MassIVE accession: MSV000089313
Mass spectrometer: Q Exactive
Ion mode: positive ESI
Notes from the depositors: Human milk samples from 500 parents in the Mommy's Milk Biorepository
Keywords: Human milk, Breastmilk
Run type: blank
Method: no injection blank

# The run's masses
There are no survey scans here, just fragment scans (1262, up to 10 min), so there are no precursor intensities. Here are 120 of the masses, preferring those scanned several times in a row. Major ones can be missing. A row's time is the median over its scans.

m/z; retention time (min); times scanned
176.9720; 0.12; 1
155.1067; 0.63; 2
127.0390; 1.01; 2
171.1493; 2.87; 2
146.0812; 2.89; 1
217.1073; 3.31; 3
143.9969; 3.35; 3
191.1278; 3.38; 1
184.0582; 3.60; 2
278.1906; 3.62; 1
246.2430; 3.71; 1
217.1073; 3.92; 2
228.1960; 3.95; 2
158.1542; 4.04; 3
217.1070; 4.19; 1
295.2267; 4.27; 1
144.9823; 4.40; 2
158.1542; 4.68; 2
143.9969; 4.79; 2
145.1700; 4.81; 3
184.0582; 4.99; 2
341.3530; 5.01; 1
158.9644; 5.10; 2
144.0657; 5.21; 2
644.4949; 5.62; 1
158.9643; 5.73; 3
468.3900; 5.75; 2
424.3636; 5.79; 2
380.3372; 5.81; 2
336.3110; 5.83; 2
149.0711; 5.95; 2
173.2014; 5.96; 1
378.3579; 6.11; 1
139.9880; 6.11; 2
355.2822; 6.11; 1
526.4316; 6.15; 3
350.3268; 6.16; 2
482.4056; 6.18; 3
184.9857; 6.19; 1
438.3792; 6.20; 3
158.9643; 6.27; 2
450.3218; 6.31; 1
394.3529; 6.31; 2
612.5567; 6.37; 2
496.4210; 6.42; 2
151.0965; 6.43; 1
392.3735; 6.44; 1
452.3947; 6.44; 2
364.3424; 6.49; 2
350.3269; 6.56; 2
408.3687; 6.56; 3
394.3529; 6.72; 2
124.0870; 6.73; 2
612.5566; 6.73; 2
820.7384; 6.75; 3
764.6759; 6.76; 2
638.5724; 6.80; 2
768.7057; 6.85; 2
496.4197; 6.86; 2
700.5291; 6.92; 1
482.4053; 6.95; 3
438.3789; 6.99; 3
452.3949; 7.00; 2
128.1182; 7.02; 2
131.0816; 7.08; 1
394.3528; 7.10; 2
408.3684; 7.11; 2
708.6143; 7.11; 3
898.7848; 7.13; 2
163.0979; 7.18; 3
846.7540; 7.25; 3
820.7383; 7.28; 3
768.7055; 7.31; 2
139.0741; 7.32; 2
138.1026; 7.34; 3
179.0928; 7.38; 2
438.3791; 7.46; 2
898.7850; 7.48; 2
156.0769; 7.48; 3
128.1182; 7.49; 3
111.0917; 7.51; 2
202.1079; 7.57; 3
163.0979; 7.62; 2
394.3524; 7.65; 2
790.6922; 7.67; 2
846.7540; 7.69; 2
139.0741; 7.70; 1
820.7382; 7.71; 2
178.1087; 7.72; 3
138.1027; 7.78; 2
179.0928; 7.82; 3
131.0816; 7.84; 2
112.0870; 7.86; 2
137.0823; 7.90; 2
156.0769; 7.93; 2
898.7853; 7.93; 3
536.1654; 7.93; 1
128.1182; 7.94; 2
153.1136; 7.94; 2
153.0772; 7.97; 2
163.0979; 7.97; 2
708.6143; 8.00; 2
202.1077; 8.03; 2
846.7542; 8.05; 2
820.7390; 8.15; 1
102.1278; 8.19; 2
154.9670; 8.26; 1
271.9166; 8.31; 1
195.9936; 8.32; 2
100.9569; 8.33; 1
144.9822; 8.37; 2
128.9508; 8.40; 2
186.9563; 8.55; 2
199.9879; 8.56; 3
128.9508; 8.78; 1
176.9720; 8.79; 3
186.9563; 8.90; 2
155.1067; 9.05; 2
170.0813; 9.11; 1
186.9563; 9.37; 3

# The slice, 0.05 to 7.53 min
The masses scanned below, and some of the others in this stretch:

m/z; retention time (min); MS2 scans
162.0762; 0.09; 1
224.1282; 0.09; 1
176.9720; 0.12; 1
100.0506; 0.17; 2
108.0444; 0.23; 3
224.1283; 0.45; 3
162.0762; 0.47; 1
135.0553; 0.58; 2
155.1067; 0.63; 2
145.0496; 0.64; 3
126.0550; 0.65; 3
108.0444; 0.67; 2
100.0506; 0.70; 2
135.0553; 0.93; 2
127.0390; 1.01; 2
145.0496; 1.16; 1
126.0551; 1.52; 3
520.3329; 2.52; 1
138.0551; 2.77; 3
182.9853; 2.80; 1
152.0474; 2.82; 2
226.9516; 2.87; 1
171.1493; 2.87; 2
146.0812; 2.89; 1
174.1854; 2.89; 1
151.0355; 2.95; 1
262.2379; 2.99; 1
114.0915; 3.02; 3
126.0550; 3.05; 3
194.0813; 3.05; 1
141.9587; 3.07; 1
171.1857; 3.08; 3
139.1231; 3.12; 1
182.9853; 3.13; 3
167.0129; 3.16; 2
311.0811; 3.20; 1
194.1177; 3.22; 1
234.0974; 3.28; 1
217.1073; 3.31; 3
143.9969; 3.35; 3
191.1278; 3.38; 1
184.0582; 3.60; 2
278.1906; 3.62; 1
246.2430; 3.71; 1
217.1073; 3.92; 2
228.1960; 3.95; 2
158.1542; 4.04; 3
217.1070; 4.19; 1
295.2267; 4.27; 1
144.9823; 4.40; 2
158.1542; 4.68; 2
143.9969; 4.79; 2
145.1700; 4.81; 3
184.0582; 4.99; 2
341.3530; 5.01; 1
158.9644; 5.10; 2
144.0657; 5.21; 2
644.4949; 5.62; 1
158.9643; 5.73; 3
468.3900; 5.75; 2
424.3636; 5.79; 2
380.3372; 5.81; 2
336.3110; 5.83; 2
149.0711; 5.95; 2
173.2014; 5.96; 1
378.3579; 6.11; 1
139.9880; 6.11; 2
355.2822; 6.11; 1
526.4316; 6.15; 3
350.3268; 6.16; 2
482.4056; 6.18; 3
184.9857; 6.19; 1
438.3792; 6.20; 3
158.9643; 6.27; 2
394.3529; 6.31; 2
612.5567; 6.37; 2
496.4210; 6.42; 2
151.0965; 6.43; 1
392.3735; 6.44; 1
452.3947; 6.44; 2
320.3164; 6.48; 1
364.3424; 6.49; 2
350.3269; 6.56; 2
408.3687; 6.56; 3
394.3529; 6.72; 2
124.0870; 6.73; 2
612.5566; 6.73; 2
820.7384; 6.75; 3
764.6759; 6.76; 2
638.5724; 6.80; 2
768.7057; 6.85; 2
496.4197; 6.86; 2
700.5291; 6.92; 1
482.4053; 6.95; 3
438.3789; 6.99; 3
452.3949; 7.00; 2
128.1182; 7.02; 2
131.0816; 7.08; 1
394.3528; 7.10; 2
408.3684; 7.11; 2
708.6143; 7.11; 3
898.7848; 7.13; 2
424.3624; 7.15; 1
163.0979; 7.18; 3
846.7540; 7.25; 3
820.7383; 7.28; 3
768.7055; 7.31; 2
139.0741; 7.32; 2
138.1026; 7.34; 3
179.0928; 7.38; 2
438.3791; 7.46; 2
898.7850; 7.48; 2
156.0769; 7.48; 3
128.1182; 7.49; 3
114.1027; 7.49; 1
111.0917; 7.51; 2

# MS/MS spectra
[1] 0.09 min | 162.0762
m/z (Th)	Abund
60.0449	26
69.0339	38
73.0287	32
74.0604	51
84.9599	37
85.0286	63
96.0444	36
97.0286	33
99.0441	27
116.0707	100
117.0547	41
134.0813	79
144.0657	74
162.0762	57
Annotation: Ion C6H12NO4+; neutral C6H11NO4, RDBE 2; structure open.
Peak assignments:
162.0762 C6H12NO4+ precursor
144.0657 C6H10NO3+
134.0813 C5H12NO3+
117.0547 C5H9O3+
116.0707 C5H10NO2+
99.0441 C5H7O2+
97.0286 C5H5O2+
96.0444 C5H6NO+
85.0286 C4H5O2+
74.0604 C3H8NO+
73.0287 C3H5O2+
69.0339 C4H5O+
60.0449 C2H6NO+

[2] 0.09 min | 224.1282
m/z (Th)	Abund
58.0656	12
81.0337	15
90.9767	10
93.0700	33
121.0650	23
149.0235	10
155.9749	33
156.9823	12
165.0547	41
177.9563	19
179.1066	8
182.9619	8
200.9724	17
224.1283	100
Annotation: The ion is C12H18NO3+. Estimated probability 1.00.
Peak assignments:
224.1283 C12H18NO3+ precursor
179.1066 C11H15O2+
165.0547 C9H9O3+
121.0650 C8H9O+
93.0700 C7H9+
81.0337 C5H5O+
58.0656 C3H8N+

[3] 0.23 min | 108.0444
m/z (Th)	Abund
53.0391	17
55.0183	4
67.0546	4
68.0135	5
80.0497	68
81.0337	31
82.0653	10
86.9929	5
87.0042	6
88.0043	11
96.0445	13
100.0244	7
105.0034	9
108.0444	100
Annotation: The ion is C6H6NO+. Estimated probability 0.99.
Possible structures (probability):
3-amino-4-hydroxycyclohexa-2,5-dien-1-one, NC1=CC(=O)C=CC1O as [M+H-H2O]+: 18%
Pyridine-3-carbaldehyde, O=Cc1cccnc1 as [M+H]+: 5%
something else: 77%
Peak assignments:
108.0444 C6H6NO+ precursor
81.0337 C5H5O+
80.0497 C5H6N+
68.0135 C3H2NO+
55.0183 C3H3O+
53.0391 C4H5+

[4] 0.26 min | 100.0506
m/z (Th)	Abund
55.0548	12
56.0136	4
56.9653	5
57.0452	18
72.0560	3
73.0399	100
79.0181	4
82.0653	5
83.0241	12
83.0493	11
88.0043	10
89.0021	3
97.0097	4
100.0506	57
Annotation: Likely formula C3H5N3O ([M+H]+, ion C3H6N3O+). Estimated probability 0.98.
Possible structures for C3H5N3O [M+H]+ (probability):
cyanomethylurea, N#CCNC(N)=O: 13%
5-amino-1H-imidazol-4-ol, Nc1[nH]cnc1O: 7%
N=C1OC(=N)C1N (in silico): 6%
4-amino-1,3-dihydroimidazol-2-one, Nc1c[nH]c(=O)[nH]1: 5%
2,5-dihydro-1H-1,3,5-triazin-6-one, O=C1NC=NCN1: 5%
something else: 64%
Peak assignments:
100.0506 C3H6N3O+ precursor
83.0241 C3H3N2O+
73.0399 C2H5N2O+
57.0452 C2H5N2+

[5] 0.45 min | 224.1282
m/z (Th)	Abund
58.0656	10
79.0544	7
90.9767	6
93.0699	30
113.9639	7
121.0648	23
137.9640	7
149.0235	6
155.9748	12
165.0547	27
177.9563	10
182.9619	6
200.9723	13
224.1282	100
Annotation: The ion is C12H18NO3+. Estimated probability 1.00.
Peak assignments:
224.1282 C12H18NO3+ precursor
165.0547 C9H9O3+
121.0648 C8H9O+
93.0699 C7H9+
79.0544 C6H7+
58.0656 C3H8N+

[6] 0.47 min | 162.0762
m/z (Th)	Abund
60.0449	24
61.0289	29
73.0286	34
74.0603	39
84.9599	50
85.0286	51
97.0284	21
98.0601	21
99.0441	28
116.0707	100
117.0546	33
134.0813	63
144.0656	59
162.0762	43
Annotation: The ion is C6H12NO4+. Estimated probability 1.00.
Peak assignments:
162.0762 C6H12NO4+ precursor
144.0656 C6H10NO3+
134.0813 C5H12NO3+
117.0546 C5H9O3+
116.0707 C5H10NO2+
99.0441 C5H7O2+
98.0601 C5H8NO+
97.0284 C5H5O2+
85.0286 C4H5O2+
74.0603 C3H8NO+
73.0286 C3H5O2+
61.0289 C2H5O2+
60.0449 C2H6NO+

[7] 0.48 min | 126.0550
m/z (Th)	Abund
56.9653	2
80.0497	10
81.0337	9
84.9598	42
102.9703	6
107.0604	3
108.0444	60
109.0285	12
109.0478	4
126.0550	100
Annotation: Likely formula C6H7NO2 ([M+H]+, ion C6H8NO2+). Estimated probability 0.96. Class: Phenols.
Possible structures for C6H7NO2 [M+H]+ (probability):
4-aminobenzene-1,3-diol, Nc1ccc(O)cc1O: 11%
4-Aminocatechol, Nc1ccc(O)c(O)c1: 11%
3-aminobenzene-1,2-diol, Nc1cccc(O)c1O: 7%
2-aminobenzene-1,3-diol, Nc1c(O)cccc1O: 5%
aminohydroquinone, Nc1cc(O)ccc1O: 4%
something else: 62%
Peak assignments:
126.0550 C6H8NO2+ precursor
109.0285 C6H5O2+
108.0444 C6H6NO+
81.0337 C5H5O+
80.0497 C5H6N+

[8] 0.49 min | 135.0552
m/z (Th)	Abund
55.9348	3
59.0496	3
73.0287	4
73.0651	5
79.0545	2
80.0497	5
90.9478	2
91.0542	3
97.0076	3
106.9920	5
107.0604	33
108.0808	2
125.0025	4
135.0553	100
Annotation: The ion is C7H7N2O+. Estimated probability 1.00.
Peak assignments:
135.0553 C7H7N2O+ precursor
107.0604 C6H7N2+
80.0497 C5H6N+
79.0545 C6H7+

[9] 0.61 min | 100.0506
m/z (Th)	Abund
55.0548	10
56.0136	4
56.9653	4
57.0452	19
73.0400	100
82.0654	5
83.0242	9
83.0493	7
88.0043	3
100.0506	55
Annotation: Likely formula C3H5N3O ([M+H]+, ion C3H6N3O+). Estimated probability 0.98.
Possible structures for C3H5N3O [M+H]+ (probability):
cyanomethylurea, N#CCNC(N)=O: 13%
5-amino-1H-imidazol-4-ol, Nc1[nH]cnc1O: 7%
N=C1OC(=N)C1N (in silico): 6%
4-amino-1,3-dihydroimidazol-2-one, Nc1c[nH]c(=O)[nH]1: 5%
2,5-dihydro-1H-1,3,5-triazin-6-one, O=C1NC=NCN1: 5%
something else: 64%
Peak assignments:
100.0506 C3H6N3O+ precursor
83.0242 C3H3N2O+
73.0400 C2H5N2O+
57.0452 C2H5N2+

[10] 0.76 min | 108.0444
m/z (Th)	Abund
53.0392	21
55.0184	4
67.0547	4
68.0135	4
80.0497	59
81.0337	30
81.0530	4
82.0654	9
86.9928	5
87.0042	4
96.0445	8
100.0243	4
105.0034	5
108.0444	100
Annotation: The ion is C6H6NO+. Estimated probability 0.99.
Possible structures (probability):
3-amino-4-hydroxycyclohexa-2,5-dien-1-one, NC1=CC(=O)C=CC1O as [M+H-H2O]+: 18%
Pyridine-3-carbaldehyde, O=Cc1cccnc1 as [M+H]+: 5%
something else: 77%
Peak assignments:
108.0444 C6H6NO+ precursor
81.0337 C5H5O+
80.0497 C5H6N+
68.0135 C3H2NO+
55.0184 C3H3O+
53.0392 C4H5+

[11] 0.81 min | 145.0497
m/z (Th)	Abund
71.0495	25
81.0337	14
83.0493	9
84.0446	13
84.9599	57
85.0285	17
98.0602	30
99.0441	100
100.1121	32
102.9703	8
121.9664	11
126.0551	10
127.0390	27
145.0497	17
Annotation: The ion is C6H9O4+. Estimated probability 1.00.
Peak assignments:
145.0497 C6H9O4+ precursor
127.0390 C6H7O3+
99.0441 C5H7O2+
85.0285 C4H5O2+
83.0493 C5H7O+
81.0337 C5H5O+
71.0495 C4H7O+

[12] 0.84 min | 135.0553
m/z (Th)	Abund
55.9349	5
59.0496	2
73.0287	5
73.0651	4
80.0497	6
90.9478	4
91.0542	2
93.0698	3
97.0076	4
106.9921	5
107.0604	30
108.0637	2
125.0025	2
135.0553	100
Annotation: The ion is C7H7N2O+. Estimated probability 1.00.
Peak assignments:
135.0553 C7H7N2O+ precursor
107.0604 C6H7N2+
80.0497 C5H6N+

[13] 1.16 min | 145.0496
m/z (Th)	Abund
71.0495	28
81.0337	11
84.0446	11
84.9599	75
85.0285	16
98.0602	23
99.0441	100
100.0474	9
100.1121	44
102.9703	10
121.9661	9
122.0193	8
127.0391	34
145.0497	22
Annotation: The ion is C6H9O4+. Estimated probability 1.00.
Peak assignments:
145.0497 C6H9O4+ precursor
127.0391 C6H7O3+
99.0441 C5H7O2+
85.0285 C4H5O2+
81.0337 C5H5O+
71.0495 C4H7O+

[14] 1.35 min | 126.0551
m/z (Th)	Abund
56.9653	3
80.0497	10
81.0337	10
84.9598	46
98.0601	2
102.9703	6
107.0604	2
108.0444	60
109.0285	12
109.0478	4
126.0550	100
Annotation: Likely formula C6H7NO2 ([M+H]+, ion C6H8NO2+). Estimated probability 0.96. Class: Phenols.
Possible structures for C6H7NO2 [M+H]+ (probability):
4-aminobenzene-1,3-diol, Nc1ccc(O)cc1O: 11%
4-Aminocatechol, Nc1ccc(O)c(O)c1: 11%
3-aminobenzene-1,2-diol, Nc1cccc(O)c1O: 7%
2-aminobenzene-1,3-diol, Nc1c(O)cccc1O: 5%
aminohydroquinone, Nc1cc(O)ccc1O: 4%
something else: 62%
Peak assignments:
126.0550 C6H8NO2+ precursor
109.0285 C6H5O2+
108.0444 C6H6NO+
81.0337 C5H5O+
80.0497 C5H6N+

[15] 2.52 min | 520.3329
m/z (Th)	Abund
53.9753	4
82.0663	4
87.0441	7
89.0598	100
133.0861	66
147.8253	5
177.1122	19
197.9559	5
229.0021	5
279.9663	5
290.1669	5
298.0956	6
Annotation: C22H46O12, seen as [M+NH4]+; assigned to undecaethylene glycol, OCCOCCOCCOCCOCCOCCOCCOCCOCCOCCOCCO. Estimated probability 0.94. Class: Organooxygen compounds.
Possible structures for C22H46O12 [M+NH4]+ (probability):
undecaethylene glycol, OCCOCCOCCOCCOCCOCCOCCOCCOCCOCCOCCO: 94%
something else: 6%
Peak assignments:
177.1122 C8H17O4+
133.0861 C6H13O3+
89.0598 C4H9O2+
87.0441 C4H7O2+

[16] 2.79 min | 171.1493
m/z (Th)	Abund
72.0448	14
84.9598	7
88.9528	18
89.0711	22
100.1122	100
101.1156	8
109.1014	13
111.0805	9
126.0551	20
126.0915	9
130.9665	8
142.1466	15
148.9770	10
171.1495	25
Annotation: Likely formula C9H18N2O ([M+H]+, ion C9H19N2O+). Estimated probability 0.89.
Peak assignments:
171.1495 C9H19N2O+ precursor
126.0915 C7H12NO+
111.0805 C7H11O+
109.1014 C8H13+
100.1122 C6H14N+
89.0711 C3H9N2O+
72.0448 C3H6NO+

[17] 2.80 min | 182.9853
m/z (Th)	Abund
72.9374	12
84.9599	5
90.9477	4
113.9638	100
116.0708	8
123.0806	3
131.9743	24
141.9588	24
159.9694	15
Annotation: Reads as inorganic or metal-containing ion. Estimated probability 0.80.

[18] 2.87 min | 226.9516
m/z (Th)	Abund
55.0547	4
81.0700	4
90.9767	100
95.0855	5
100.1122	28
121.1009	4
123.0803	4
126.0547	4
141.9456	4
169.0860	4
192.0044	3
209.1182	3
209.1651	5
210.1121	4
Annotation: Reads as salt cluster ion. Estimated probability 0.97.

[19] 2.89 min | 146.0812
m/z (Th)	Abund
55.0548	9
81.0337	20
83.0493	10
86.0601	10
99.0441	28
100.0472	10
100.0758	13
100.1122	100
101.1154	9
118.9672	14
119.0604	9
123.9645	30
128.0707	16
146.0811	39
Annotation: The ion is C6H12NO3+. This scan alone may not settle the call.

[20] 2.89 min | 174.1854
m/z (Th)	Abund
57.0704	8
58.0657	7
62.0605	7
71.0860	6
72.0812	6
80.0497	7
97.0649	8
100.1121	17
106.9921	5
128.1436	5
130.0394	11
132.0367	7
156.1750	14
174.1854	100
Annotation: Likely formula C10H23NO ([M+H]+, ion C10H24NO+). Estimated probability 0.92.
Possible structures for C10H23NO [M+H]+ (probability):
2-(dibutylamino)ethanol, CCCCN(CCO)CCCC: 38%
CCCCCN(CO)CCCC (in silico): 3%
something else: 59%
Peak assignments:
174.1854 C10H24NO+ precursor
156.1750 C10H22N+
128.1436 C8H18N+
100.1121 C6H14N+
72.0812 C4H10N+
71.0860 C5H11+
62.0605 C2H8NO+
58.0657 C3H8N+
57.0704 C4H9+

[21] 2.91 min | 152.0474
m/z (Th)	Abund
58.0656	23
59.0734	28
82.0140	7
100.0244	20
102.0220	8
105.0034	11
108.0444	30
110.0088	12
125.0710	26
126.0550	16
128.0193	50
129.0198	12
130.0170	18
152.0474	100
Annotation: Best ion formula, uncertain: C6H11KNO+. Another ion of the same compound would help confirm this. Much of the strong signal is not assigned to this ion.

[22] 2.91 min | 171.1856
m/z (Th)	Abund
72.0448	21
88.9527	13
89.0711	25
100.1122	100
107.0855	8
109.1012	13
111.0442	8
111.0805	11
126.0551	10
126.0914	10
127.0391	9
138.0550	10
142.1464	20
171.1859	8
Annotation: Likely formula C10H22N2 ([M+H]+, ion C10H23N2+). This scan alone may not settle the call. Estimated probability 0.81.
Peak assignments:
171.1859 C10H23N2+ precursor
100.1122 C6H14N+

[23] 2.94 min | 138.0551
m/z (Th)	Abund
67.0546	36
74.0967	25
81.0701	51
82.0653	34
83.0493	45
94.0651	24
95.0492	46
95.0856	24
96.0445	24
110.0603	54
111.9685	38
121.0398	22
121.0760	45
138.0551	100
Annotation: The ion is C7H8NO2+.

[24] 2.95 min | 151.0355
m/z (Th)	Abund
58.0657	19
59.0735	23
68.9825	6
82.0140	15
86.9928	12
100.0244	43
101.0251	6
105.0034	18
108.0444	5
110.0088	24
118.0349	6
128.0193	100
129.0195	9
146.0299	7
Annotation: Reads as magnesium adduct ion (MgC5H7N2O2+). This scan alone may not settle the call. Estimated probability 0.77.

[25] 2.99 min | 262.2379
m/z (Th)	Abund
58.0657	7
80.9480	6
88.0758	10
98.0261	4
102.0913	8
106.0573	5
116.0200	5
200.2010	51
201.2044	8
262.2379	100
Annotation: [M+H]+ of C14H31NO3; best candidate, uncertain: 2-[2-(2-hydroxyethoxy)ethyl-octylamino]ethanol, CCCCCCCCN(CCO)CCOCCO. Estimated probability 0.67.
Possible structures for C14H31NO3 [M+H]+ (probability):
2-[2-(2-hydroxyethoxy)ethyl-octylamino]ethanol, CCCCCCCCN(CCO)CCOCCO: 67%
something else: 33%
Peak assignments:
262.2379 C14H32NO3+ precursor
200.2010 C12H26NO+
102.0913 C5H12NO+
88.0758 C4H10NO+
58.0657 C3H8N+

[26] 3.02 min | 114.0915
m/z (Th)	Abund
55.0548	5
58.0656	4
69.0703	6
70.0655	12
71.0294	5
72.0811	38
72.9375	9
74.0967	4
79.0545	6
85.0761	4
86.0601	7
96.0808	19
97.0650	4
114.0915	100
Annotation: The ion is C6H12NO+. Estimated probability 1.00.
Peak assignments:
114.0915 C6H12NO+ precursor
97.0650 C6H9O+
96.0808 C6H10N+
86.0601 C4H8NO+
79.0545 C6H7+
72.0811 C4H10N+
70.0655 C4H8N+
69.0703 C5H9+
58.0656 C3H8N+
55.0548 C4H7+

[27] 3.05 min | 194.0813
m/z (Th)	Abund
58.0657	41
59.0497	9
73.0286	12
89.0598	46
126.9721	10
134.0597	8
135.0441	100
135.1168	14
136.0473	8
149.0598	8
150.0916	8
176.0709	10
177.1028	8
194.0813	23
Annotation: Likely formula C10H11NO3 ([M+H]+, ion C10H12NO3+). Estimated probability 0.76.
Peak assignments:
194.0813 C10H12NO3+ precursor
176.0709 C10H10NO2+
150.0916 C9H12NO+
149.0598 C9H9O2+
135.0441 C8H7O2+
134.0597 C8H8NO+
89.0598 C4H9O2+
73.0286 C3H5O2+
59.0497 C3H7O+
58.0657 C3H8N+

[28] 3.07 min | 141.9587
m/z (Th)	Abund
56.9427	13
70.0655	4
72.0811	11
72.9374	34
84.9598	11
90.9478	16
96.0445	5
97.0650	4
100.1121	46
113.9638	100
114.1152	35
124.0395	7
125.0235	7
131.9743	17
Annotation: Reads as inorganic or metal-containing ion. Estimated probability 0.80.

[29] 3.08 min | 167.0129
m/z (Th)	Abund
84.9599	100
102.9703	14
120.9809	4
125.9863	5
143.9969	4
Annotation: Reads as inorganic or metal-containing ion. Estimated probability 0.80.

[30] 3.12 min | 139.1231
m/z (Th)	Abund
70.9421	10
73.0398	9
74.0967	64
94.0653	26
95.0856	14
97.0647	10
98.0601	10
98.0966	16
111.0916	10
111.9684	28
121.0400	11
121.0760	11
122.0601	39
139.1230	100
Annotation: Best ion formula, uncertain: C8H15N2+.

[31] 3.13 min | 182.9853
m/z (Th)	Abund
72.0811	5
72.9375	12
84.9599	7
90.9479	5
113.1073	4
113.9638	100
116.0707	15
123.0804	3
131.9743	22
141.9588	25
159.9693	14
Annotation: Reads as inorganic or metal-containing ion. Estimated probability 0.80.

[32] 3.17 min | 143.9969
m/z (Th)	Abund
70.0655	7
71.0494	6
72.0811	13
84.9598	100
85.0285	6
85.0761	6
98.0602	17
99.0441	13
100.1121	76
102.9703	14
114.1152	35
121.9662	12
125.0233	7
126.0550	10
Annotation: Reads as inorganic or metal-containing ion. This scan alone may not settle the call. Estimated probability 0.78.

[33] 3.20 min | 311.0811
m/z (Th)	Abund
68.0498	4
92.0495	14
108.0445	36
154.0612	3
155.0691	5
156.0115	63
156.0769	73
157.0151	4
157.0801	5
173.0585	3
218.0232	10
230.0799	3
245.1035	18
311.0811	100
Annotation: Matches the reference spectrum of Sulfadimethoxine. Formula C12H14N4O4S, ion [M+H]+, structure COc1cc(NS(=O)(=O)c2ccc(N)cc2)nc(OC)n1. The isomer Sulfadoxine (COc1ncnc(NS(=O)(=O)c2ccc(N)cc2)c1OC) fits about as well. (Benzene and substituted derivatives).
Peak assignments:
311.0811 C12H15N4O4S+ precursor
245.1035 C12H13N4O2+
218.0232 C6H8N3O4S+
156.0769 C6H10N3O2+
156.0115 C6H6NO2S+
154.0612 C6H8N3O2+
108.0445 C6H6NO+
92.0495 C6H6N+

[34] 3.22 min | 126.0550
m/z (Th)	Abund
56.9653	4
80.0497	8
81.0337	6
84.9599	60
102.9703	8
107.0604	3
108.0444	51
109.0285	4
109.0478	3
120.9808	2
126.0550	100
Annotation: Likely formula C6H7NO2 ([M+H]+, ion C6H8NO2+).

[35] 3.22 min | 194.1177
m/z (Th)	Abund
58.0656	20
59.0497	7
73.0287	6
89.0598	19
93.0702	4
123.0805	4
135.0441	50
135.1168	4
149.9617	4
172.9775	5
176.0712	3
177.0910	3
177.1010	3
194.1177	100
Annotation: The ion is C11H16NO2+. Estimated probability 0.99.
Possible structures (probability):
(3-carboxyphenyl)methyl-trimethylazanium, C[N+](C)(C)Cc1cccc(C(=O)O)c1 as [M]+: 22%
(4-carboxyphenyl)methyl-trimethylazanium, C[N+](C)(C)Cc1ccc(C(=O)O)cc1 as [M]+: 17%
1,3-Benzodioxolylbutanamine, CCC(N)Cc1ccc2c(c1)OCO2 as [M+H]+: 11%
C[N+](C)(C)CC(=O)c1ccc(O)cc1 as [M]+ (in silico): 3%
something else: 47%
Peak assignments:
194.1177 C11H16NO2+ precursor
177.0910 C11H13O2+
135.1168 C10H15+
135.0441 C8H7O2+
123.0805 C8H11O+
93.0702 C7H9+
73.0287 C3H5O2+
59.0497 C3H7O+
58.0656 C3H8N+

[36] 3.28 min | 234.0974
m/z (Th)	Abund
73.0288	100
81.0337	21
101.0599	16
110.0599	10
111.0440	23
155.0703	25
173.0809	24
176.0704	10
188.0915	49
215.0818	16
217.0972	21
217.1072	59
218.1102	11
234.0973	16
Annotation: The ion is C9H16NO6+. Estimated probability 0.97.
Possible structures for C9H15NO6 [M+H]+ (probability):
2-[bis(2-formyloxyethyl)amino]ethyl formate, O=COCCN(CCOC=O)CCOC=O: 16%
2-[(1-carboxy-2-methylpropyl)amino]butanedioic acid, CC(C)C(NC(CC(=O)O)C(=O)O)C(=O)O: 4%
2-[[(1S)-1-carboxyethyl]amino]hexanedioic acid, CC(NC(CCCC(=O)O)C(=O)O)C(=O)O: 3%
something else: 77%
Peak assignments:
234.0973 C9H16NO6+ precursor
188.0915 C8H14NO4+
173.0809 C8H13O4+
155.0703 C8H11O3+
111.0440 C6H7O2+
110.0599 C6H8NO+
101.0599 C5H9O2+
81.0337 C5H5O+
73.0288 C3H5O2+

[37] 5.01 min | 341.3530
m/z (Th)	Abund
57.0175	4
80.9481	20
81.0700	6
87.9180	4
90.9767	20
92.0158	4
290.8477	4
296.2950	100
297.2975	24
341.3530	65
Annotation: Likely formula C21H44N2O ([M+H]+, ion C21H45N2O+). Estimated probability 0.91. Class: Fatty Acyls.
Possible structures for C21H44N2O [M+H]+ (probability):
N-[3-(dimethylamino)propyl]hexadecanamide, CCCCCCCCCCCCCCCC(=O)NCCCN(C)C: 45%
N-[2-(dimethylamino)ethyl]heptadecanamide, CCCCCCCCCCCCCCCCC(=O)NCCN(C)C: 8%
something else: 47%
Peak assignments:
341.3530 C21H45N2O+ precursor
296.2950 C19H38NO+
81.0700 C6H9+

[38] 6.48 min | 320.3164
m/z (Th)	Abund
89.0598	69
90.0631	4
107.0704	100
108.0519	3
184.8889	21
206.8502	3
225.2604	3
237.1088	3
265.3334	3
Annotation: The ion is C18H42NO3+. Another ion of the same compound would help confirm this. Estimated probability 0.91.
Peak assignments:
107.0704 C4H11O3+

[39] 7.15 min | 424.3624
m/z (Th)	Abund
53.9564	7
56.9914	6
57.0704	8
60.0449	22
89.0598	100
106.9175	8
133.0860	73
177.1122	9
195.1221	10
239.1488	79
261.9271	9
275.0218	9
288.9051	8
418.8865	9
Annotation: The ion is C22H50NO6+. Estimated probability 0.98. Class: Organooxygen compounds.
Peak assignments:
239.1488 C10H23O6+
195.1221 C8H19O5+
57.0704 C4H9+

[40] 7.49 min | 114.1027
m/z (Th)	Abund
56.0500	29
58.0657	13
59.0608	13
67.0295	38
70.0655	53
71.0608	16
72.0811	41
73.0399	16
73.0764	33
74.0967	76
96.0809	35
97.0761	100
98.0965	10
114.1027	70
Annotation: The ion is C5H12N3+. Estimated probability 1.00.
Peak assignments:
114.1027 C5H12N3+ precursor
97.0761 C5H9N2+
74.0967 C4H12N+
73.0764 C3H9N2+
72.0811 C4H10N+
71.0608 C3H7N2+
70.0655 C4H8N+
59.0608 C2H7N2+
58.0657 C3H8N+
56.0500 C3H6N+

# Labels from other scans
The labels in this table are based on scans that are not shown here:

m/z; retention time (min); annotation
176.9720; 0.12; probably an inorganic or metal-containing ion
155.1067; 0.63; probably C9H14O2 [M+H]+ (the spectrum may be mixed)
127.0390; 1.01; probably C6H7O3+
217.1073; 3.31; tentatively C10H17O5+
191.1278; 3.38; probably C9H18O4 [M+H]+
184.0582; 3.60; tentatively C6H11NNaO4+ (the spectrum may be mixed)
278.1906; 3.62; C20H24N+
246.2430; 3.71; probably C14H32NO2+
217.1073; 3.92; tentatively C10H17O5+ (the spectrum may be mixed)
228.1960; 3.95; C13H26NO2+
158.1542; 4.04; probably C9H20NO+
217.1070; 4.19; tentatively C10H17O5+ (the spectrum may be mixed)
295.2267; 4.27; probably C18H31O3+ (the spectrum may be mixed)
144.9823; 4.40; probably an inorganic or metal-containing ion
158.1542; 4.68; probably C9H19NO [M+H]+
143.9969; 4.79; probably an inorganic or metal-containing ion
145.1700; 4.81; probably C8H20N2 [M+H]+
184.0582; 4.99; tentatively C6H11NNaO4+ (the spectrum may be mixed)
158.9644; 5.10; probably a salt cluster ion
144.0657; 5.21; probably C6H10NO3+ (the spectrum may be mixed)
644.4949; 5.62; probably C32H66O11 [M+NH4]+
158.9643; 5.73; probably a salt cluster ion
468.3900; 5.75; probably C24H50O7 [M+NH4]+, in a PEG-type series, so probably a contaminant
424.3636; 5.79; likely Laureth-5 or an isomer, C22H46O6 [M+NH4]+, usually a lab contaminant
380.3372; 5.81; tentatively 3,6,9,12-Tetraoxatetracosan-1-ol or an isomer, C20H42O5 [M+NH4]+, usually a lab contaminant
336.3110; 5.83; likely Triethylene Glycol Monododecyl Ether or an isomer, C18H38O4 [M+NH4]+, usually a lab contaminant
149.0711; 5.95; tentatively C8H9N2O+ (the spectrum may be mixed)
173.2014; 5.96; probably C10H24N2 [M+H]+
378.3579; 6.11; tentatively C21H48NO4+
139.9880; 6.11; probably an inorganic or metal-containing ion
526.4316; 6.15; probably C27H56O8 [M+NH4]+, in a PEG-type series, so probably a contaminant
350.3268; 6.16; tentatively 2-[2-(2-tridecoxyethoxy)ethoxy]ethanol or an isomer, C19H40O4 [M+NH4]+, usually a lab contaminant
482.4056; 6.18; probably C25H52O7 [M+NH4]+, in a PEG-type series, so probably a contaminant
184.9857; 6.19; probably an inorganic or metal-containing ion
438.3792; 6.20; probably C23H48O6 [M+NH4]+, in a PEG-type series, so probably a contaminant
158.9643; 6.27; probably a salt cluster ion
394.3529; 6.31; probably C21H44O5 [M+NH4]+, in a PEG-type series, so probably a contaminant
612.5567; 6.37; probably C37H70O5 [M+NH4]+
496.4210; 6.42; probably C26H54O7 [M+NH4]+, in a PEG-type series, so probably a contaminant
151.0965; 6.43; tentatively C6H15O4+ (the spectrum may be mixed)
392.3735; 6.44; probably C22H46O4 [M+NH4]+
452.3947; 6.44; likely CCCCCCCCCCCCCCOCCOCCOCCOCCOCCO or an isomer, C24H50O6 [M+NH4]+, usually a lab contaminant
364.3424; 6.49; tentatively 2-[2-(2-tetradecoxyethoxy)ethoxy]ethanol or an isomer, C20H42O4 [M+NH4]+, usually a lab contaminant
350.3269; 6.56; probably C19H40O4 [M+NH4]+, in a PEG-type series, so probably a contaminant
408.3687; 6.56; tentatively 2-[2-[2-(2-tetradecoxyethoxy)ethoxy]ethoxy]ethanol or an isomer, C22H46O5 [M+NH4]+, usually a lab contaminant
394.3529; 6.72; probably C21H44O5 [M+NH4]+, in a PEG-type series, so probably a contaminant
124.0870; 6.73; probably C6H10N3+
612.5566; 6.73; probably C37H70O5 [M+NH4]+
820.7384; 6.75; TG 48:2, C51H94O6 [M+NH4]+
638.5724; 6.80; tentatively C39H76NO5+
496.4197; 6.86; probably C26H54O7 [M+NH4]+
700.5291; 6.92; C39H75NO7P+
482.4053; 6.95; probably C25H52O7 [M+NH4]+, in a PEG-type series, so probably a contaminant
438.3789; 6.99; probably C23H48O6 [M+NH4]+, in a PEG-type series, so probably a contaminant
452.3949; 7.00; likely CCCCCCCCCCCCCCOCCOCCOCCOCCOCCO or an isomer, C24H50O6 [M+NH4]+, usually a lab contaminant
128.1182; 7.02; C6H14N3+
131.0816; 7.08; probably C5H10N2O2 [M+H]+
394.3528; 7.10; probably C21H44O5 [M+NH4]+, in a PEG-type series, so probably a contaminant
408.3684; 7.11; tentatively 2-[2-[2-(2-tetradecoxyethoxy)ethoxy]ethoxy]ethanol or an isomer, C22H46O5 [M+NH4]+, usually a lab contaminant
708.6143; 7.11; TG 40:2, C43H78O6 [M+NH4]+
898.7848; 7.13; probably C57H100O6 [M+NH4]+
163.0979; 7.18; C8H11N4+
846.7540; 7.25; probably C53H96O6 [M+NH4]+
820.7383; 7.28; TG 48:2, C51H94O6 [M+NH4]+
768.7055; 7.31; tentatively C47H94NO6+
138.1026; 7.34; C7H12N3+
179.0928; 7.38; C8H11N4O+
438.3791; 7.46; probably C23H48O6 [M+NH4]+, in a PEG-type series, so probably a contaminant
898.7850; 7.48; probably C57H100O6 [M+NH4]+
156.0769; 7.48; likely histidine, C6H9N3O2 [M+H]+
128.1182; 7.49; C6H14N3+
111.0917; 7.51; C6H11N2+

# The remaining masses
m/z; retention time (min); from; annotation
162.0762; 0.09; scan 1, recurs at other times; C6H12NO4+ (perhaps background, or a peak's tail)
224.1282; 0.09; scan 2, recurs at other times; C12H18NO3+ (perhaps background, or a peak's tail)
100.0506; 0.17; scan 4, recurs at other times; probably C3H5N3O [M+H]+ (perhaps background, or a peak's tail)
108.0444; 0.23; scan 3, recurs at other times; C6H6NO+ (perhaps background, or a peak's tail)
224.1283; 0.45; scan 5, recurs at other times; C12H18NO3+ (perhaps background, or a peak's tail)
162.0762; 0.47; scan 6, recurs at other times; C6H12NO4+ (perhaps background, or a peak's tail)
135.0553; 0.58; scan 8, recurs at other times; C7H7N2O+ (perhaps background, or a peak's tail)
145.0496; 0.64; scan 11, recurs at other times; C6H9O4+ (perhaps background, or a peak's tail)
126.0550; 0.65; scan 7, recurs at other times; probably C6H7NO2 [M+H]+ (perhaps background, or a peak's tail)
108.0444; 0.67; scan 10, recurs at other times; C6H6NO+ (perhaps background, or a peak's tail)
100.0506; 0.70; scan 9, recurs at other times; probably C3H5N3O [M+H]+ (perhaps background, or a peak's tail)
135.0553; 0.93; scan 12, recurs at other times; C7H7N2O+ (perhaps background, or a peak's tail)
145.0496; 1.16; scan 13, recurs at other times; C6H9O4+ (perhaps background, or a peak's tail)
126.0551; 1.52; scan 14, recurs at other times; probably C6H7NO2 [M+H]+ (perhaps background, or a peak's tail)
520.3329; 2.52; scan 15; undecaethylene glycol, C22H46O12 [M+NH4]+, usually a lab contaminant
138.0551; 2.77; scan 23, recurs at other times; probably C7H8NO2+ (perhaps background, or a peak's tail)
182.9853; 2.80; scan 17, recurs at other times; probably an inorganic or metal-containing ion (perhaps background, or a peak's tail)
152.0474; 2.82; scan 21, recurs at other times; tentatively C6H11KNO+ (the spectrum may be mixed) (perhaps background, or a peak's tail)
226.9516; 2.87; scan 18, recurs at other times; probably a salt cluster ion (perhaps background, or a peak's tail)
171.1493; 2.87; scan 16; probably C9H18N2O [M+H]+
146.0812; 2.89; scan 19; probably C6H12NO3+
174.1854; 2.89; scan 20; probably C10H23NO [M+H]+
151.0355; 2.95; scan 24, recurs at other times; probably a magnesium adduct ion (perhaps background, or a peak's tail)
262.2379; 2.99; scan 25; tentatively 2-[2-(2-hydroxyethoxy)ethyl-octylamino]ethanol, C14H31NO3 [M+H]+, usually a lab contaminant
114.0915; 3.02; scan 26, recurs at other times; C6H12NO+ (perhaps background, or a peak's tail)
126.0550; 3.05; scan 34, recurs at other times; probably C6H7NO2 [M+H]+ (perhaps background, or a peak's tail)
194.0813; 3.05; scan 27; probably C10H11NO3 [M+H]+
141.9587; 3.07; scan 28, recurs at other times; probably an inorganic or metal-containing ion (perhaps background, or a peak's tail)
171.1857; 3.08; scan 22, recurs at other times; probably C10H22N2 [M+H]+ (perhaps background, or a peak's tail)
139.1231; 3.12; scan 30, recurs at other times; tentatively C8H15N2+ (perhaps background, or a peak's tail)
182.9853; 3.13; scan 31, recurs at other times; probably an inorganic or metal-containing ion (perhaps background, or a peak's tail)
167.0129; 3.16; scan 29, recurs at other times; probably an inorganic or metal-containing ion (perhaps background, or a peak's tail)
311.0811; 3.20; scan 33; putatively Sulfadimethoxine or an isomer, C12H14N4O4S [M+H]+, often an added standard
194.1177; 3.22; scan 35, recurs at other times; C11H16NO2+ (perhaps background, or a peak's tail)
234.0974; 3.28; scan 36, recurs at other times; C9H16NO6+ (perhaps background, or a peak's tail)
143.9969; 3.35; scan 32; probably an inorganic or metal-containing ion
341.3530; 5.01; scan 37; probably C21H44N2O [M+H]+
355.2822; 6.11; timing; probably [M+Na]+ of the molecule that gives 350.3268 (tentatively 2-[2-(2-tridecoxyethoxy)ethoxy]ethanol or an isomer), usually a lab contaminant
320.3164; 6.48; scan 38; probably C18H42NO3+, in a PEG-type series, so probably a contaminant
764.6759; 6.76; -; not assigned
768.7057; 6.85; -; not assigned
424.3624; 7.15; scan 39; C22H50NO6+
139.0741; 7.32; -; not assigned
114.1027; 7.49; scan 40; C5H12N3+

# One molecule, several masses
- At 6.16 min, 2 masses probably come from one molecule, tentatively 2-[2-(2-tridecoxyethoxy)ethoxy]ethanol or an isomer (C19H40O4), usually a lab contaminant: 350.3268 [M+NH4]+ and 355.2822 [M+Na]+.